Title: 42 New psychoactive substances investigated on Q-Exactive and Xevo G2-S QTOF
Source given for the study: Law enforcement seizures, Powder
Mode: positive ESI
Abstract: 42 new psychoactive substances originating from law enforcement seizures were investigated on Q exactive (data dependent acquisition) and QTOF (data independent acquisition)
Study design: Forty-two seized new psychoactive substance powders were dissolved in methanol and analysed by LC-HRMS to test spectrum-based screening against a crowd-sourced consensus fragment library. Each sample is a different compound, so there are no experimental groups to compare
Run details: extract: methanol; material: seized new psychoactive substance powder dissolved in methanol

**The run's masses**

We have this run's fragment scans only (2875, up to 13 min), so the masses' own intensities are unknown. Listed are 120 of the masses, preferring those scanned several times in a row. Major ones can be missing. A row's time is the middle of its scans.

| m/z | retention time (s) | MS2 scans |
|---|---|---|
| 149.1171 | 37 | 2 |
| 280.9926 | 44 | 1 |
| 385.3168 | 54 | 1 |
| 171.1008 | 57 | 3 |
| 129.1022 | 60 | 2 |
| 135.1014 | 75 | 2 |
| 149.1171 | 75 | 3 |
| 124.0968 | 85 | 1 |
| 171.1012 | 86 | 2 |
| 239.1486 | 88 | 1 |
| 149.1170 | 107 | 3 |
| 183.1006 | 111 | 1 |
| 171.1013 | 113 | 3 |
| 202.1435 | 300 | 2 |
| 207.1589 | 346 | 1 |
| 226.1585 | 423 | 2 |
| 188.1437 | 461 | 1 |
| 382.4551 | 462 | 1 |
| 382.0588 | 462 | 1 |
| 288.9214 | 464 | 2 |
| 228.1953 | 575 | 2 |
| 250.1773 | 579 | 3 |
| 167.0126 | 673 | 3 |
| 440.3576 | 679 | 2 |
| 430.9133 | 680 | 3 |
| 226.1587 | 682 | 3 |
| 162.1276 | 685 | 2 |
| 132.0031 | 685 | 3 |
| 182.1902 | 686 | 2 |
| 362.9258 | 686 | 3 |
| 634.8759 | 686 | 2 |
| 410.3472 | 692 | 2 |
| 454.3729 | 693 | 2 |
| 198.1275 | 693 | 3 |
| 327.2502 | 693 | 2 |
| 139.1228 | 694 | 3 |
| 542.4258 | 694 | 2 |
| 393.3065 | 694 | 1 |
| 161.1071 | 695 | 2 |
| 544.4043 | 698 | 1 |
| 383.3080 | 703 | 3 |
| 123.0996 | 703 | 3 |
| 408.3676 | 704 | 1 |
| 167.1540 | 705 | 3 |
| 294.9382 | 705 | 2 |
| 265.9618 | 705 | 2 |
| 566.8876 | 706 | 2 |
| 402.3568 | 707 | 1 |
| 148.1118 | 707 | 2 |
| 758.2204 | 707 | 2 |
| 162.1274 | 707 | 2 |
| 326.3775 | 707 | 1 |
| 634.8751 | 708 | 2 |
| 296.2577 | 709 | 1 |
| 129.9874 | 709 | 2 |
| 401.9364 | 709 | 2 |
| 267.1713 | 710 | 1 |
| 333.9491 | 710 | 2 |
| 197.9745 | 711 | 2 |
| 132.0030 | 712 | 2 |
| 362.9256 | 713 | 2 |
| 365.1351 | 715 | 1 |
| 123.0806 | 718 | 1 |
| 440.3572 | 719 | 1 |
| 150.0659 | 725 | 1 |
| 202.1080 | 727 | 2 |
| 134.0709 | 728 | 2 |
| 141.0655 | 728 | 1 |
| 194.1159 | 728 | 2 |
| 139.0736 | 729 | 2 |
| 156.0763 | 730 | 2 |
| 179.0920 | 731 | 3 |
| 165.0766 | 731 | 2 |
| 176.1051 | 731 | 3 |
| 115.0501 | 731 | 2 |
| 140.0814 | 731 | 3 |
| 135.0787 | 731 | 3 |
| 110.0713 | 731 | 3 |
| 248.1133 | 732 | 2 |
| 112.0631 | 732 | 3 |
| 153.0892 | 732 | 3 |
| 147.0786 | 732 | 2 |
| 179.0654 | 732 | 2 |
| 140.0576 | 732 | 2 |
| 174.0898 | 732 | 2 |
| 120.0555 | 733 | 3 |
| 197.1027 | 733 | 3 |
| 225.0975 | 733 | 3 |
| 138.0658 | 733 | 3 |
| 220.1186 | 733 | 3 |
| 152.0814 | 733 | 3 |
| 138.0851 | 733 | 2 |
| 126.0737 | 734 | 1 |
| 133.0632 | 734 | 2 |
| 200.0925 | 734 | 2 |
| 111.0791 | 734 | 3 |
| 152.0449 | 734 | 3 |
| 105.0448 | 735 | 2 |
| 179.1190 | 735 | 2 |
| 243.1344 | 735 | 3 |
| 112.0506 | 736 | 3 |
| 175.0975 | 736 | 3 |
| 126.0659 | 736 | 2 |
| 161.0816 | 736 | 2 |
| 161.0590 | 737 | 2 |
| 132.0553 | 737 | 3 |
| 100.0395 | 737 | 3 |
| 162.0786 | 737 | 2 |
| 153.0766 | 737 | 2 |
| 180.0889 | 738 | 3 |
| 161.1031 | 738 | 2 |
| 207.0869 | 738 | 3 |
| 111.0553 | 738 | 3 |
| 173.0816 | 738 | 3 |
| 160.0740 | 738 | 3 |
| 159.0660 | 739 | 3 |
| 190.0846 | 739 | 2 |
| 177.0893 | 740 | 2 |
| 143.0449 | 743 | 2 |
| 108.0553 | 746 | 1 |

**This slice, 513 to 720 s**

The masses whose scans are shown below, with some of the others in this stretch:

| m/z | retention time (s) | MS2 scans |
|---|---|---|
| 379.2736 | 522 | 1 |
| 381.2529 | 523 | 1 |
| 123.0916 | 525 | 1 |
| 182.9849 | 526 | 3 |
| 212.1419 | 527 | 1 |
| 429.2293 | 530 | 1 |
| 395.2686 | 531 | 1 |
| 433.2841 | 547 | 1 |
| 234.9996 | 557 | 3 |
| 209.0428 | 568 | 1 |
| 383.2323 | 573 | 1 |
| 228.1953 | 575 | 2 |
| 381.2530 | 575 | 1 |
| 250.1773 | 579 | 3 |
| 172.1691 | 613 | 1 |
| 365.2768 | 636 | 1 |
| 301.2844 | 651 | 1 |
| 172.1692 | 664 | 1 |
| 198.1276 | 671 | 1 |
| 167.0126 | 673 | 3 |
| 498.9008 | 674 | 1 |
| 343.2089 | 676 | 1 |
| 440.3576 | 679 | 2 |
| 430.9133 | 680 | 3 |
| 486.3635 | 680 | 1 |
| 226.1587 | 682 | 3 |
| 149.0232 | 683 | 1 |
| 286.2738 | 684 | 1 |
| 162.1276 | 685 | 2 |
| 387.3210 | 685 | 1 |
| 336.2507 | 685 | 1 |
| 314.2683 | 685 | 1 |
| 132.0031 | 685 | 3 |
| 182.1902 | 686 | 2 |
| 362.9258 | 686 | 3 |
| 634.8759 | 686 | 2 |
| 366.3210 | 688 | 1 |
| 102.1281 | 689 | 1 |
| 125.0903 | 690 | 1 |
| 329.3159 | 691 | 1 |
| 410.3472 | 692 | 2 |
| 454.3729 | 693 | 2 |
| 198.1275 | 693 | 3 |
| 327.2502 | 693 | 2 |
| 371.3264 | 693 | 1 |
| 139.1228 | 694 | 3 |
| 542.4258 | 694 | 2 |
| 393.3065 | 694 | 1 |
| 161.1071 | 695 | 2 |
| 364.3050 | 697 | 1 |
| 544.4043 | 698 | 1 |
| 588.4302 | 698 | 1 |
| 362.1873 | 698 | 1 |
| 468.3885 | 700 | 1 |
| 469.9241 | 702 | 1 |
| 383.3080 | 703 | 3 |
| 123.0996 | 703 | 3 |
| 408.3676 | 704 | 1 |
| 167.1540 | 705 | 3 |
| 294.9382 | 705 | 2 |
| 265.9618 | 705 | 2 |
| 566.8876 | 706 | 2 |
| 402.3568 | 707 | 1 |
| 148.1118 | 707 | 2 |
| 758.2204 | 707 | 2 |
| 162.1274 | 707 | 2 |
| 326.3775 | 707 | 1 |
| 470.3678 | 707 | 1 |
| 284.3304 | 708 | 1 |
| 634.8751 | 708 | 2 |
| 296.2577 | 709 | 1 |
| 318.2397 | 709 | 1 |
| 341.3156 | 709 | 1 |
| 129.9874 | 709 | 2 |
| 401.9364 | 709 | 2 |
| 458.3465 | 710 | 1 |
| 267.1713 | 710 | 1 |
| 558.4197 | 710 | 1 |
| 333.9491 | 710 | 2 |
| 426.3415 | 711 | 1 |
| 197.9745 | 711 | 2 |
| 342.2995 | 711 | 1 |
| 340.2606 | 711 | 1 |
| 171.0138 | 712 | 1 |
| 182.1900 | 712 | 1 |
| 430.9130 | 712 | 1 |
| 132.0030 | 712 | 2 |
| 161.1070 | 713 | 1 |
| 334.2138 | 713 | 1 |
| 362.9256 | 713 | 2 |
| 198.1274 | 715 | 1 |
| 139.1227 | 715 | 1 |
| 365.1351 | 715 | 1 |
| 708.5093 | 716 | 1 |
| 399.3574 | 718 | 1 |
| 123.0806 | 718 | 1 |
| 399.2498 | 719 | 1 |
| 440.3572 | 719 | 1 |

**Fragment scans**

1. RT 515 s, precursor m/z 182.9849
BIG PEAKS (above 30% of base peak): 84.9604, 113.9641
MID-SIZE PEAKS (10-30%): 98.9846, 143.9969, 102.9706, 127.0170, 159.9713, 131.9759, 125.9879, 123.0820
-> No annotation.

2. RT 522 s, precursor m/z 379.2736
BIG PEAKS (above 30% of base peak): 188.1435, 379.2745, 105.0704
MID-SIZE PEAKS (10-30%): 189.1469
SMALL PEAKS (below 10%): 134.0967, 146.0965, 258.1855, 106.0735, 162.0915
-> Ion C25H35N2O+, likely [M+H]+ of C25H34N2O; structure open. Confidence 0.76. Class: Piperidines.
Fragment ions:
m/z 379.2745 C25H35N2O+ precursor
m/z 188.1435 C13H18N+ (C12H17NO lost)
m/z 134.0967 C9H12N+
m/z 105.0704 C8H9+
Chance of each structure for C25H34N2O [M+H]+:
N-phenyl-N-[1-(2-phenylethyl)piperidin-4-yl]hexanamide, CCCCCC(=O)N(c1ccccc1)C1CCN(CCc2ccccc2)CC1: 0.12
CCC(=O)N(c1c(C)cccc1CC)C1CCN(CCc2ccccc2)CC1: 0.05
none of these: 0.83

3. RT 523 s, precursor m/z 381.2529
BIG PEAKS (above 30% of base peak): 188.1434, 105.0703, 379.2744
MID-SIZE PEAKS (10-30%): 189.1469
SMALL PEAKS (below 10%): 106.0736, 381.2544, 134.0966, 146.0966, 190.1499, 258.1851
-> Ion C24H33N2O2+, likely [M+H]+ of C24H32N2O2; structure open. Confidence 0.95. Class: Piperidines.
Fragment ions:
m/z 381.2544 C24H33N2O2+ precursor
m/z 188.1434 C13H18N+ (C11H15NO2 lost)
m/z 134.0966 C9H12N+
m/z 105.0703 C8H9+
Chance of each structure for C24H32N2O2 [M+H]+:
COc1ccc(N(C(=O)C(C)C)C2CCN(CCc3ccccc3)CC2)cc1 (in silico): 0.12
CCCC(=O)N(c1ccc(OC)cc1)C1CCN(CCc2ccccc2)CC1: 0.09
CCCCC(=O)N(c1ccc(O)cc1)C1CCN(CCc2ccccc2)CC1 (in silico): 0.03
none of these: 0.76

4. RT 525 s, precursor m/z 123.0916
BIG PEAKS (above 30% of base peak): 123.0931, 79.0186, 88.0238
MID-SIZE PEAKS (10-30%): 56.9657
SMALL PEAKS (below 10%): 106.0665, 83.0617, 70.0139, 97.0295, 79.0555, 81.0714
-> Ion formula probably C7H11N2+. This spectrum alone may not be enough to confirm it.

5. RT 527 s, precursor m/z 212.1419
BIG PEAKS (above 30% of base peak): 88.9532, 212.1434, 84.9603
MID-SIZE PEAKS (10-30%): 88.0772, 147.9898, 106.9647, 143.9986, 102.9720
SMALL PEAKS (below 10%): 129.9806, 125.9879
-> Ion formula probably C13H19NNa+. Another ion of the same compound would help confirm this. Much of the strong signal is not assigned to this ion.

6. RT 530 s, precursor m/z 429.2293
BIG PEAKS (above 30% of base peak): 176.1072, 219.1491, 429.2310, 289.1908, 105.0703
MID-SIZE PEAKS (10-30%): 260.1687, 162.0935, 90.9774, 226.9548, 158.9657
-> By mass alone: 105.0703 C8H9+.

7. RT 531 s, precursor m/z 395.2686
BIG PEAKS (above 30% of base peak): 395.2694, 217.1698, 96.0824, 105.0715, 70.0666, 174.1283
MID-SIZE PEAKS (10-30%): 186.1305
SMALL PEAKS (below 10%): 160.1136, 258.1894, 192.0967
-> Ion formula probably C25H35N2O2+. Confidence 0.53.
Fragment ions:
m/z 395.2694 C25H35N2O2+ precursor
m/z 217.1698 C14H21N2+ (C11H14O2 lost)
m/z 174.1283 C12H16N+
m/z 160.1136 C11H14N+
m/z 105.0715 C8H9+
m/z 96.0824 C6H10N+
m/z 70.0666 C4H8N+

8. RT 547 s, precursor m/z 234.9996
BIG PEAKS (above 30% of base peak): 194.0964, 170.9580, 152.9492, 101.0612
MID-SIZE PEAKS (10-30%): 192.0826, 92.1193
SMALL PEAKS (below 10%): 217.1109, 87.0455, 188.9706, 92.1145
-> By mass alone: 87.0455 C4H7O2+.

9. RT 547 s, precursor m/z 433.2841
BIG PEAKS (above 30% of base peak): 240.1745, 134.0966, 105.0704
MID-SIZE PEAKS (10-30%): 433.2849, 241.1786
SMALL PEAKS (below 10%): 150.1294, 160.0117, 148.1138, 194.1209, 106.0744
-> By mass alone: 150.1294 C10H16N+, 105.0704 C8H9+.

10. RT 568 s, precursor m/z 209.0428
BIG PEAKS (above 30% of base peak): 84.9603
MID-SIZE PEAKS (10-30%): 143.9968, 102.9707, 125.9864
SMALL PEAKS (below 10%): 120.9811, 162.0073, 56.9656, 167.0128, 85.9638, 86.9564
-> Likely inorganic or metal-containing ion. Confidence 0.80.

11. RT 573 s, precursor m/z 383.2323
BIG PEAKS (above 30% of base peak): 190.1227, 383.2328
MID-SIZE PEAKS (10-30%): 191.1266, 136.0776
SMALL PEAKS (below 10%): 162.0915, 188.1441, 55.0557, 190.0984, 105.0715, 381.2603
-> Ranked ion formulas (unconfirmed): C23H31N2O3+, score 0.70. If right, neutral C23H30N2O3, [M+H]+. If C23H31N2O3+: fragments: 190.1227 C12H16NO+, 188.1441 C13H18N+, 162.0915 C10H12NO+, 136.0776 C8H10NO+, 105.0715 C8H9+, 55.0557 C4H7+.

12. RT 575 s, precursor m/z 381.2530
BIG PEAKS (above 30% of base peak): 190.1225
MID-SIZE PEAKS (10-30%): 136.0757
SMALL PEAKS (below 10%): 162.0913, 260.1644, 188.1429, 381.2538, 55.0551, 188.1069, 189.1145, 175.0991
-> Ion formula probably C24H33N2O2+. Confidence 0.68.
Fragment ions:
m/z 381.2538 C24H33N2O2+ precursor
m/z 260.1644 C16H22NO2+ (C8H11N lost)
m/z 190.1225 C12H16NO+ (C12H17NO lost)
m/z 162.0913 C10H12NO+
m/z 136.0757 C8H10NO+

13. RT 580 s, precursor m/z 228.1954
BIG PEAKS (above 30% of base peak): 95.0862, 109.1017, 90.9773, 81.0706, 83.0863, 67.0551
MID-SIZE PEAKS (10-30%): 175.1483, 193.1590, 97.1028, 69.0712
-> Composition C13H26NO2+; not identified further. Confidence 1.00.
Fragment ions:
m/z 193.1590 C13H21O+ (H2O + NH3 lost)
m/z 175.1483 C13H19+ (2 H2O + NH3 lost)
m/z 109.1017 C8H13+ (C5H13NO2 lost)
m/z 97.1028 C7H13+ (C6H13NO2 lost)
m/z 95.0862 C7H11+ (C6H15NO2 lost)
m/z 83.0863 C6H11+ (C7H15NO2 lost)
m/z 81.0706 C6H9+ (C7H17NO2 lost)
m/z 69.0712 C5H9+ (C8H17NO2 lost)
m/z 67.0551 C5H7+ (C8H19NO2 lost)

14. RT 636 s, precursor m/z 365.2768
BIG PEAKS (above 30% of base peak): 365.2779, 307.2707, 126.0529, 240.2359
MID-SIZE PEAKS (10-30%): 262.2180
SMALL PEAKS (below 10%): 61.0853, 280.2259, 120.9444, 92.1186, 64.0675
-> [M+Na]+ of C19H38N2O3: Lauramidopropyl betaine, CCCCCCCCCCCC(=O)NCCC[N+](C)(C)CC(=O)[O-], or an isomer much like it. Confidence 0.93. Class: Carboxylic acids and derivatives.
Fragment ions:
m/z 365.2779 C19H38N2NaO3+ precursor
m/z 307.2707 C17H36N2NaO+ (C2H2O2 lost)
m/z 262.2180 C17H28NO+
m/z 126.0529 C4H9NNaO2+

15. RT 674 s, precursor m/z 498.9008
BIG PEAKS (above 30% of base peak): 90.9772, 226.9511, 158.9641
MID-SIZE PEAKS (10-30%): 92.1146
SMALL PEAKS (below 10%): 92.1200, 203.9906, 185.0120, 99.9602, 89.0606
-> Likely salt cluster ion. Confidence 0.96.

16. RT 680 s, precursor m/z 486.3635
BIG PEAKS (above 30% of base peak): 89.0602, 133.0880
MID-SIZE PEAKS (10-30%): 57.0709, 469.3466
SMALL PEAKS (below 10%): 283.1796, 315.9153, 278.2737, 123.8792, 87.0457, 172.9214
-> By mass alone: 89.0602 C4H9O2+, 87.0457 C4H7O2+, 57.0709 C4H9+. Possible markers: 89.0602 (polyethylene glycol unit).

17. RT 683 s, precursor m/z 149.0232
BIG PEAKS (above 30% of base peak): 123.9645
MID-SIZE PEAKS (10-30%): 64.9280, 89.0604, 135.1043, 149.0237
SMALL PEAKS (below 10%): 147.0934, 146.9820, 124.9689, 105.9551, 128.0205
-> Ion formula probably C8H5O3+. May be an in-source fragment. Much of the strong signal is not assigned to this ion.

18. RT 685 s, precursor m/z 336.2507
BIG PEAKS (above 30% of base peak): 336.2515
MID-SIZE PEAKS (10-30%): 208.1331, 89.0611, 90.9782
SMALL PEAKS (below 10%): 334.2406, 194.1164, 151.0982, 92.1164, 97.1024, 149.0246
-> Ion formula probably C18H35NNaO3+. Confidence 0.51.
Fragment ions:
m/z 336.2515 C18H35NNaO3+ precursor
m/z 208.1331 C10H19NNaO2+ (C8H16O lost)
m/z 194.1164 C9H17NNaO2+ (C9H18O lost)
m/z 97.1024 C7H13+
Chance of each structure for C18H35NO3 [M+Na]+:
N-palmitoylglycine, CCCCCCCCCCCCCCCC(=O)NCC(=O)O: 0.25
9-(nonanoylamino)nonanoic Acid, CCCCCCCCC(=O)NCCCCCCCCC(=O)O: 0.06
none of these: 0.69

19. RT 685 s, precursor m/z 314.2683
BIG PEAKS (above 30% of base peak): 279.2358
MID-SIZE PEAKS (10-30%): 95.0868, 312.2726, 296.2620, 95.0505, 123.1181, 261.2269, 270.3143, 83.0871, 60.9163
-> Composition C18H36NO3+; not identified further.

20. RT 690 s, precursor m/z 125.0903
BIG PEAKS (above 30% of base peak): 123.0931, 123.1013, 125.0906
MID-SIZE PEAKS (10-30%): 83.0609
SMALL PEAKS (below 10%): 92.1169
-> Ion formula probably C6H10N3+. What was isolated is the M+1 isotope of that ion.

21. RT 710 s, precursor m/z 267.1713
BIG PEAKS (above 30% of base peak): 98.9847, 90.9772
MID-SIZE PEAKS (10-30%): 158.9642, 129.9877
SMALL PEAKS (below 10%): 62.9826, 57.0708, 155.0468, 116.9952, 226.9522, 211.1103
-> Ion formula probably C12H28O4P+. A better scan would help confirm this. Much of the strong signal is not assigned to this ion.

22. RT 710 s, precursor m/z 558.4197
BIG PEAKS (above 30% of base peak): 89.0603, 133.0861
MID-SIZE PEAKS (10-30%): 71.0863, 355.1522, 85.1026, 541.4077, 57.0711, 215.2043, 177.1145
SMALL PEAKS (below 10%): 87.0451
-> Ion C27H60NO10+, likely [M+NH4]+ of C27H56O10; structure open. Confidence 0.98. Class: Organooxygen compounds.
Fragment ions:
m/z 177.1145 C8H17O4+
m/z 133.0861 C6H13O3+
m/z 89.0603 C4H9O2+
m/z 87.0451 C4H7O2+
m/z 85.1026 C6H13+
m/z 71.0863 C5H11+
m/z 57.0711 C4H9+
Chance of each structure for C27H56O10 [M+NH4]+:
CCCCCCCCCOCCOCCOCCOCCOCCOCCOCCOCCOCCO: 0.46
none of these: 0.54

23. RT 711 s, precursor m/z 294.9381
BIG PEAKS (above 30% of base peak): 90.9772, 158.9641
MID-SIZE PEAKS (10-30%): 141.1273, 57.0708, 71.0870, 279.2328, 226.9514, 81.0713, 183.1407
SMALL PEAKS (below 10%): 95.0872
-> By mass alone: 81.0713 C6H9+, 71.0870 C5H11+, 57.0708 C4H9+.

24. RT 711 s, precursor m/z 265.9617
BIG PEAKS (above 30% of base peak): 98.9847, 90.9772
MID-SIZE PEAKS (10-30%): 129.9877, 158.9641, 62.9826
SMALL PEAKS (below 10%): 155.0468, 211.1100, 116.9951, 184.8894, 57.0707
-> Likely inorganic or metal-containing ion. Confidence 0.80.

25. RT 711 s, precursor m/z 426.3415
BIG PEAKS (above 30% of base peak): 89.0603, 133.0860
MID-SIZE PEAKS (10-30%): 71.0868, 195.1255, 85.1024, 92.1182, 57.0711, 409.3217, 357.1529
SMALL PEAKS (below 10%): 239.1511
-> Composition C21H48NO7+; not identified further. Confidence 0.98. Class: Organooxygen compounds.
Fragment ions:
m/z 239.1511 C10H23O6+ (C11H25NO lost)
m/z 133.0860 C6H13O3+
m/z 89.0603 C4H9O2+
m/z 85.1024 C6H13+
m/z 71.0868 C5H11+
m/z 57.0711 C4H9+

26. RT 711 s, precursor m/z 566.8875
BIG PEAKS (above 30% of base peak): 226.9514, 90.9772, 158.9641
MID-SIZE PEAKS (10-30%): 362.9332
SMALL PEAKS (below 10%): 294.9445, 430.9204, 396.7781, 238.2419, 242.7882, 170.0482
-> Likely salt cluster ion. Confidence 0.80.

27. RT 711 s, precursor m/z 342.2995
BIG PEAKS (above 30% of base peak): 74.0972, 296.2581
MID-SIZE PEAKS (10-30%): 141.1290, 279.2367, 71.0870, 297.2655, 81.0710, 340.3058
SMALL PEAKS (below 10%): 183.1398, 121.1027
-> Ion C20H40NO3+, likely [M+H]+ of C20H39NO3; structure open. Confidence 0.83.
Fragment ions:
m/z 296.2581 C18H34NO2+ (C2H6O lost)
m/z 183.1398 C11H19O2+ (C9H21NO lost)
m/z 141.1290 C9H17O+
m/z 121.1027 C9H13+
m/z 81.0710 C6H9+
m/z 74.0972 C4H12N+
m/z 71.0870 C5H11+

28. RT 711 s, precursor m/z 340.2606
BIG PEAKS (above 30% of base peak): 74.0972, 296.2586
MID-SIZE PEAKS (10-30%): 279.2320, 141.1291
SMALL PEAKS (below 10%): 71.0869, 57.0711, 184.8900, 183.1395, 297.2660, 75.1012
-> By mass alone: 141.1291 C9H17O+, 74.0972 C4H12N+, 71.0869 C5H11+, 57.0711 C4H9+. Ranked ion formulas (unconfirmed): C18H34N3O3+, score 0.17.

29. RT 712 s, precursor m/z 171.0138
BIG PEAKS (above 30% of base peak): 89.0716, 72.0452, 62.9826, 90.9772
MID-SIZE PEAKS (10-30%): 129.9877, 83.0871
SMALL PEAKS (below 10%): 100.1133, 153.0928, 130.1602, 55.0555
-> Unassigned.

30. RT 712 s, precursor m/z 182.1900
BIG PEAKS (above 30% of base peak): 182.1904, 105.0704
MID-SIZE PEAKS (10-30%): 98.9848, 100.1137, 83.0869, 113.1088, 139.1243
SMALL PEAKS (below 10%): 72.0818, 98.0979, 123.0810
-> Ion formula probably C12H24N+.

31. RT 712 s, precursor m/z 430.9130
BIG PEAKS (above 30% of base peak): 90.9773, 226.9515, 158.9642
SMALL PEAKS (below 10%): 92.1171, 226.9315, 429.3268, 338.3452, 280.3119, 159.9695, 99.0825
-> Likely salt cluster ion. Confidence 0.80.

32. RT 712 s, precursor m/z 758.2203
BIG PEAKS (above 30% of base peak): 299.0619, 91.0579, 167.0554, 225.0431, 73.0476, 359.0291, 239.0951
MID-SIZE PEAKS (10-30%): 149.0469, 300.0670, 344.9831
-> Likely siloxane background ion. Confidence 0.95.

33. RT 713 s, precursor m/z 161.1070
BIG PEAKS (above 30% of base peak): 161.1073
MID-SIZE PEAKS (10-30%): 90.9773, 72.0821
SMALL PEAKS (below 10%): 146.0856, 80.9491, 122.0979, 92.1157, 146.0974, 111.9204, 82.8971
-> Ion formula probably C10H13N2+.

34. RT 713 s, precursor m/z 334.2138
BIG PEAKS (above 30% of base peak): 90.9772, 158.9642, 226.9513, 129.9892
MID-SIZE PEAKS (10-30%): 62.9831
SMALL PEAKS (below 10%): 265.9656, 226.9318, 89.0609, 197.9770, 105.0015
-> Ion formula probably C18H33KNO2+. Another ion of the same compound would help confirm this. Much of the strong signal is not assigned to this ion.

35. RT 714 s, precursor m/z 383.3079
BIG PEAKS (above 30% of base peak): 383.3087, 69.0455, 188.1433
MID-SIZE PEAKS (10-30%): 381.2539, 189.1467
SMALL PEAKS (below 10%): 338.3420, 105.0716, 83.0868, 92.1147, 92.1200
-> By mass alone: 83.0868 C6H11+, 69.0455 C3H5N2+.

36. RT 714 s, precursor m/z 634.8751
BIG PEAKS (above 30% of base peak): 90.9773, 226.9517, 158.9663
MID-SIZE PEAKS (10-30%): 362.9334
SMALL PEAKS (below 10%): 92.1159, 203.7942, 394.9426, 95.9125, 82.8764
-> Likely salt cluster ion. Confidence 0.80.

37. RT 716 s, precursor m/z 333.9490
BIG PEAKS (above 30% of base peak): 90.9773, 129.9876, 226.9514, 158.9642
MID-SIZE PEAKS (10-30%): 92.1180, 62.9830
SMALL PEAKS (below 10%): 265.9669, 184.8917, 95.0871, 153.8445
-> Likely inorganic or metal-containing ion. Confidence 0.80.

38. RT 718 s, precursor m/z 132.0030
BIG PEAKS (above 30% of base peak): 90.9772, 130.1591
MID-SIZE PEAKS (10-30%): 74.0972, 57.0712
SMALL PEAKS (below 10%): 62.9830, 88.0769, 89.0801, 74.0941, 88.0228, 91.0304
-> No annotation.

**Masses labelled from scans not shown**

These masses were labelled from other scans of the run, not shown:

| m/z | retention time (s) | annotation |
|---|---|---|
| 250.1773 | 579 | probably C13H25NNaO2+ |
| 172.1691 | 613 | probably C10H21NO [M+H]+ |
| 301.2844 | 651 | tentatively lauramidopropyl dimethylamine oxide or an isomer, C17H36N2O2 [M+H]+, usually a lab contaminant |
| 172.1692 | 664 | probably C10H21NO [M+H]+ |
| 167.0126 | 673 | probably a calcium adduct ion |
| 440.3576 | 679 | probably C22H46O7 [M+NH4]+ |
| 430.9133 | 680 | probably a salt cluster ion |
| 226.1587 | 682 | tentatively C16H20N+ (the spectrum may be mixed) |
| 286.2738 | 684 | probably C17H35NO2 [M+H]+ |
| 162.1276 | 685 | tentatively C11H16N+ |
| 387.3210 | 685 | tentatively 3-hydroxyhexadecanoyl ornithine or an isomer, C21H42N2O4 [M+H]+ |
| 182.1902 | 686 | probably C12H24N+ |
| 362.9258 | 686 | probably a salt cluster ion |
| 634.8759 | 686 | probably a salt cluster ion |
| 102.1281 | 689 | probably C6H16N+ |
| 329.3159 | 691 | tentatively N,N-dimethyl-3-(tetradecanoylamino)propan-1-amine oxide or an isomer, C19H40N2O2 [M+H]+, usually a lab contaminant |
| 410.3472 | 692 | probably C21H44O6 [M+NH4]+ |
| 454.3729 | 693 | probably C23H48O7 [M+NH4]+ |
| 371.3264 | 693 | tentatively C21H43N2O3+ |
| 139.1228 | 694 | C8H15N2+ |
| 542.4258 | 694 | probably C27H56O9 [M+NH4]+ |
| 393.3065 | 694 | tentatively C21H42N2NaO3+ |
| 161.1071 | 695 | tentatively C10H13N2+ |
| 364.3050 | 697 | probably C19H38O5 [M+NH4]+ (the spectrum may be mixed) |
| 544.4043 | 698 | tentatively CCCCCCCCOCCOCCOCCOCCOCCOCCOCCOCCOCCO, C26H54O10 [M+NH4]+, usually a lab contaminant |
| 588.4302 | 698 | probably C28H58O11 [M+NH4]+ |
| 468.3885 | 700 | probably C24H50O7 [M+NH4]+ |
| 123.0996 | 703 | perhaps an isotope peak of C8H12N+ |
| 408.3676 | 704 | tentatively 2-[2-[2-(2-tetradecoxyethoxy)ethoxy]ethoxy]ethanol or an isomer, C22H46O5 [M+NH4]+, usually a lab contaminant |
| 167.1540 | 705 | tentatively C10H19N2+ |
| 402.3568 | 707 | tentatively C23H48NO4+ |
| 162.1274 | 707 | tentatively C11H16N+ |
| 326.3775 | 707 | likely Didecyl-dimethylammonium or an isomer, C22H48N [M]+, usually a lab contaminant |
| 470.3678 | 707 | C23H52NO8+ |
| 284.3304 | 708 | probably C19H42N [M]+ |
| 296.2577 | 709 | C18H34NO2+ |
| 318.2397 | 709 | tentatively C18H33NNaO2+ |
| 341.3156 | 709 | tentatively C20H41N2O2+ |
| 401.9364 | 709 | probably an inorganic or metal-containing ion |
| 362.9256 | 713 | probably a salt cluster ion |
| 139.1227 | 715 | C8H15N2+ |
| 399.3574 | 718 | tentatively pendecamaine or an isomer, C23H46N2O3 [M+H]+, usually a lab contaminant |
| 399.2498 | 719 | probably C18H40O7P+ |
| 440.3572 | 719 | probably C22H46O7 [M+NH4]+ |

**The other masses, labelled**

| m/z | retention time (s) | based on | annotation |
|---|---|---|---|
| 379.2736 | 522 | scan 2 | probably C25H34N2O [M+H]+ |
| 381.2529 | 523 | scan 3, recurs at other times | probably C24H32N2O2 [M+H]+ (perhaps background, or a peak's tail) |
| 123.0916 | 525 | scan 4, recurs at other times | tentatively C7H11N2+ (perhaps background, or a peak's tail) |
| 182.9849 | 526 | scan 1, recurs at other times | not assigned (perhaps background, or a peak's tail) |
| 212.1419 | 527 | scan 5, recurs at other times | tentatively C13H19NNa+ (the spectrum may be mixed) (perhaps background, or a peak's tail) |
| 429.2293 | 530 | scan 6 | not assigned |
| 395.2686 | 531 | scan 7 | tentatively C25H35N2O2+ |
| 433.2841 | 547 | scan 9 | not assigned |
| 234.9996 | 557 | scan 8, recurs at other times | not assigned (perhaps background, or a peak's tail) |
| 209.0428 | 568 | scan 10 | probably an inorganic or metal-containing ion |
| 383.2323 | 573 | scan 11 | not assigned |
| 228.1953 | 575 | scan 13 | C13H26NO2+ |
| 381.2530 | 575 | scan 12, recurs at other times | tentatively C24H33N2O2+ (perhaps background, or a peak's tail) |
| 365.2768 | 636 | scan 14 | Lauramidopropyl betaine or an isomer, C19H38N2O3 [M+Na]+, usually a lab contaminant |
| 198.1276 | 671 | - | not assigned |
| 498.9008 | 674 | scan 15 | probably a salt cluster ion |
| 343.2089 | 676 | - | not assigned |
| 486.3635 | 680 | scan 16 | not assigned |
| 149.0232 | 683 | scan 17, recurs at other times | tentatively C8H5O3+ (the spectrum may be mixed) (perhaps background, or a peak's tail) |
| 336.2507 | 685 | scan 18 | tentatively C18H35NNaO3+ |
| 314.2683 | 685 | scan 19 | probably C18H36NO3+ |
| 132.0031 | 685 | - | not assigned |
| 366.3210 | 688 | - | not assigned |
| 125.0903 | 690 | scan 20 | perhaps an isotope peak of C6H10N3+ |
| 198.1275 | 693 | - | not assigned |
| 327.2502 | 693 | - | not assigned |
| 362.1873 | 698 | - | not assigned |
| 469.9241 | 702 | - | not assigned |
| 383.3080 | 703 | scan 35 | not assigned |
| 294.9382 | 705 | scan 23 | not assigned |
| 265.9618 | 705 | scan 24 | probably an inorganic or metal-containing ion |
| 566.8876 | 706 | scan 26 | probably a salt cluster ion |
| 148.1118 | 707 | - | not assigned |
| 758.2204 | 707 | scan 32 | probably a siloxane background ion |
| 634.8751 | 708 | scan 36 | probably a salt cluster ion |
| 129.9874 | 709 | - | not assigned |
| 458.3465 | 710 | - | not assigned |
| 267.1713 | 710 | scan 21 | tentatively C12H28O4P+ (the spectrum may be mixed) |
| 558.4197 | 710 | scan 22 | probably C27H56O10 [M+NH4]+ |
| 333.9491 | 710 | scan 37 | probably an inorganic or metal-containing ion |
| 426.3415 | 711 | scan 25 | C21H48NO7+ |
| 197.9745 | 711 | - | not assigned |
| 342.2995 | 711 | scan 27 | probably C20H39NO3 [M+H]+ |
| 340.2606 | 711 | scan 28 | not assigned |
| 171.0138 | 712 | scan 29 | not assigned |
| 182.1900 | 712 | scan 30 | tentatively C12H24N+ |
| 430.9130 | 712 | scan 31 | probably a salt cluster ion |
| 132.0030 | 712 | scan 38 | not assigned |
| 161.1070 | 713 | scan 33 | tentatively C10H13N2+ |
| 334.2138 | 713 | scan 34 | tentatively C18H33KNO2+ (the spectrum may be mixed) |
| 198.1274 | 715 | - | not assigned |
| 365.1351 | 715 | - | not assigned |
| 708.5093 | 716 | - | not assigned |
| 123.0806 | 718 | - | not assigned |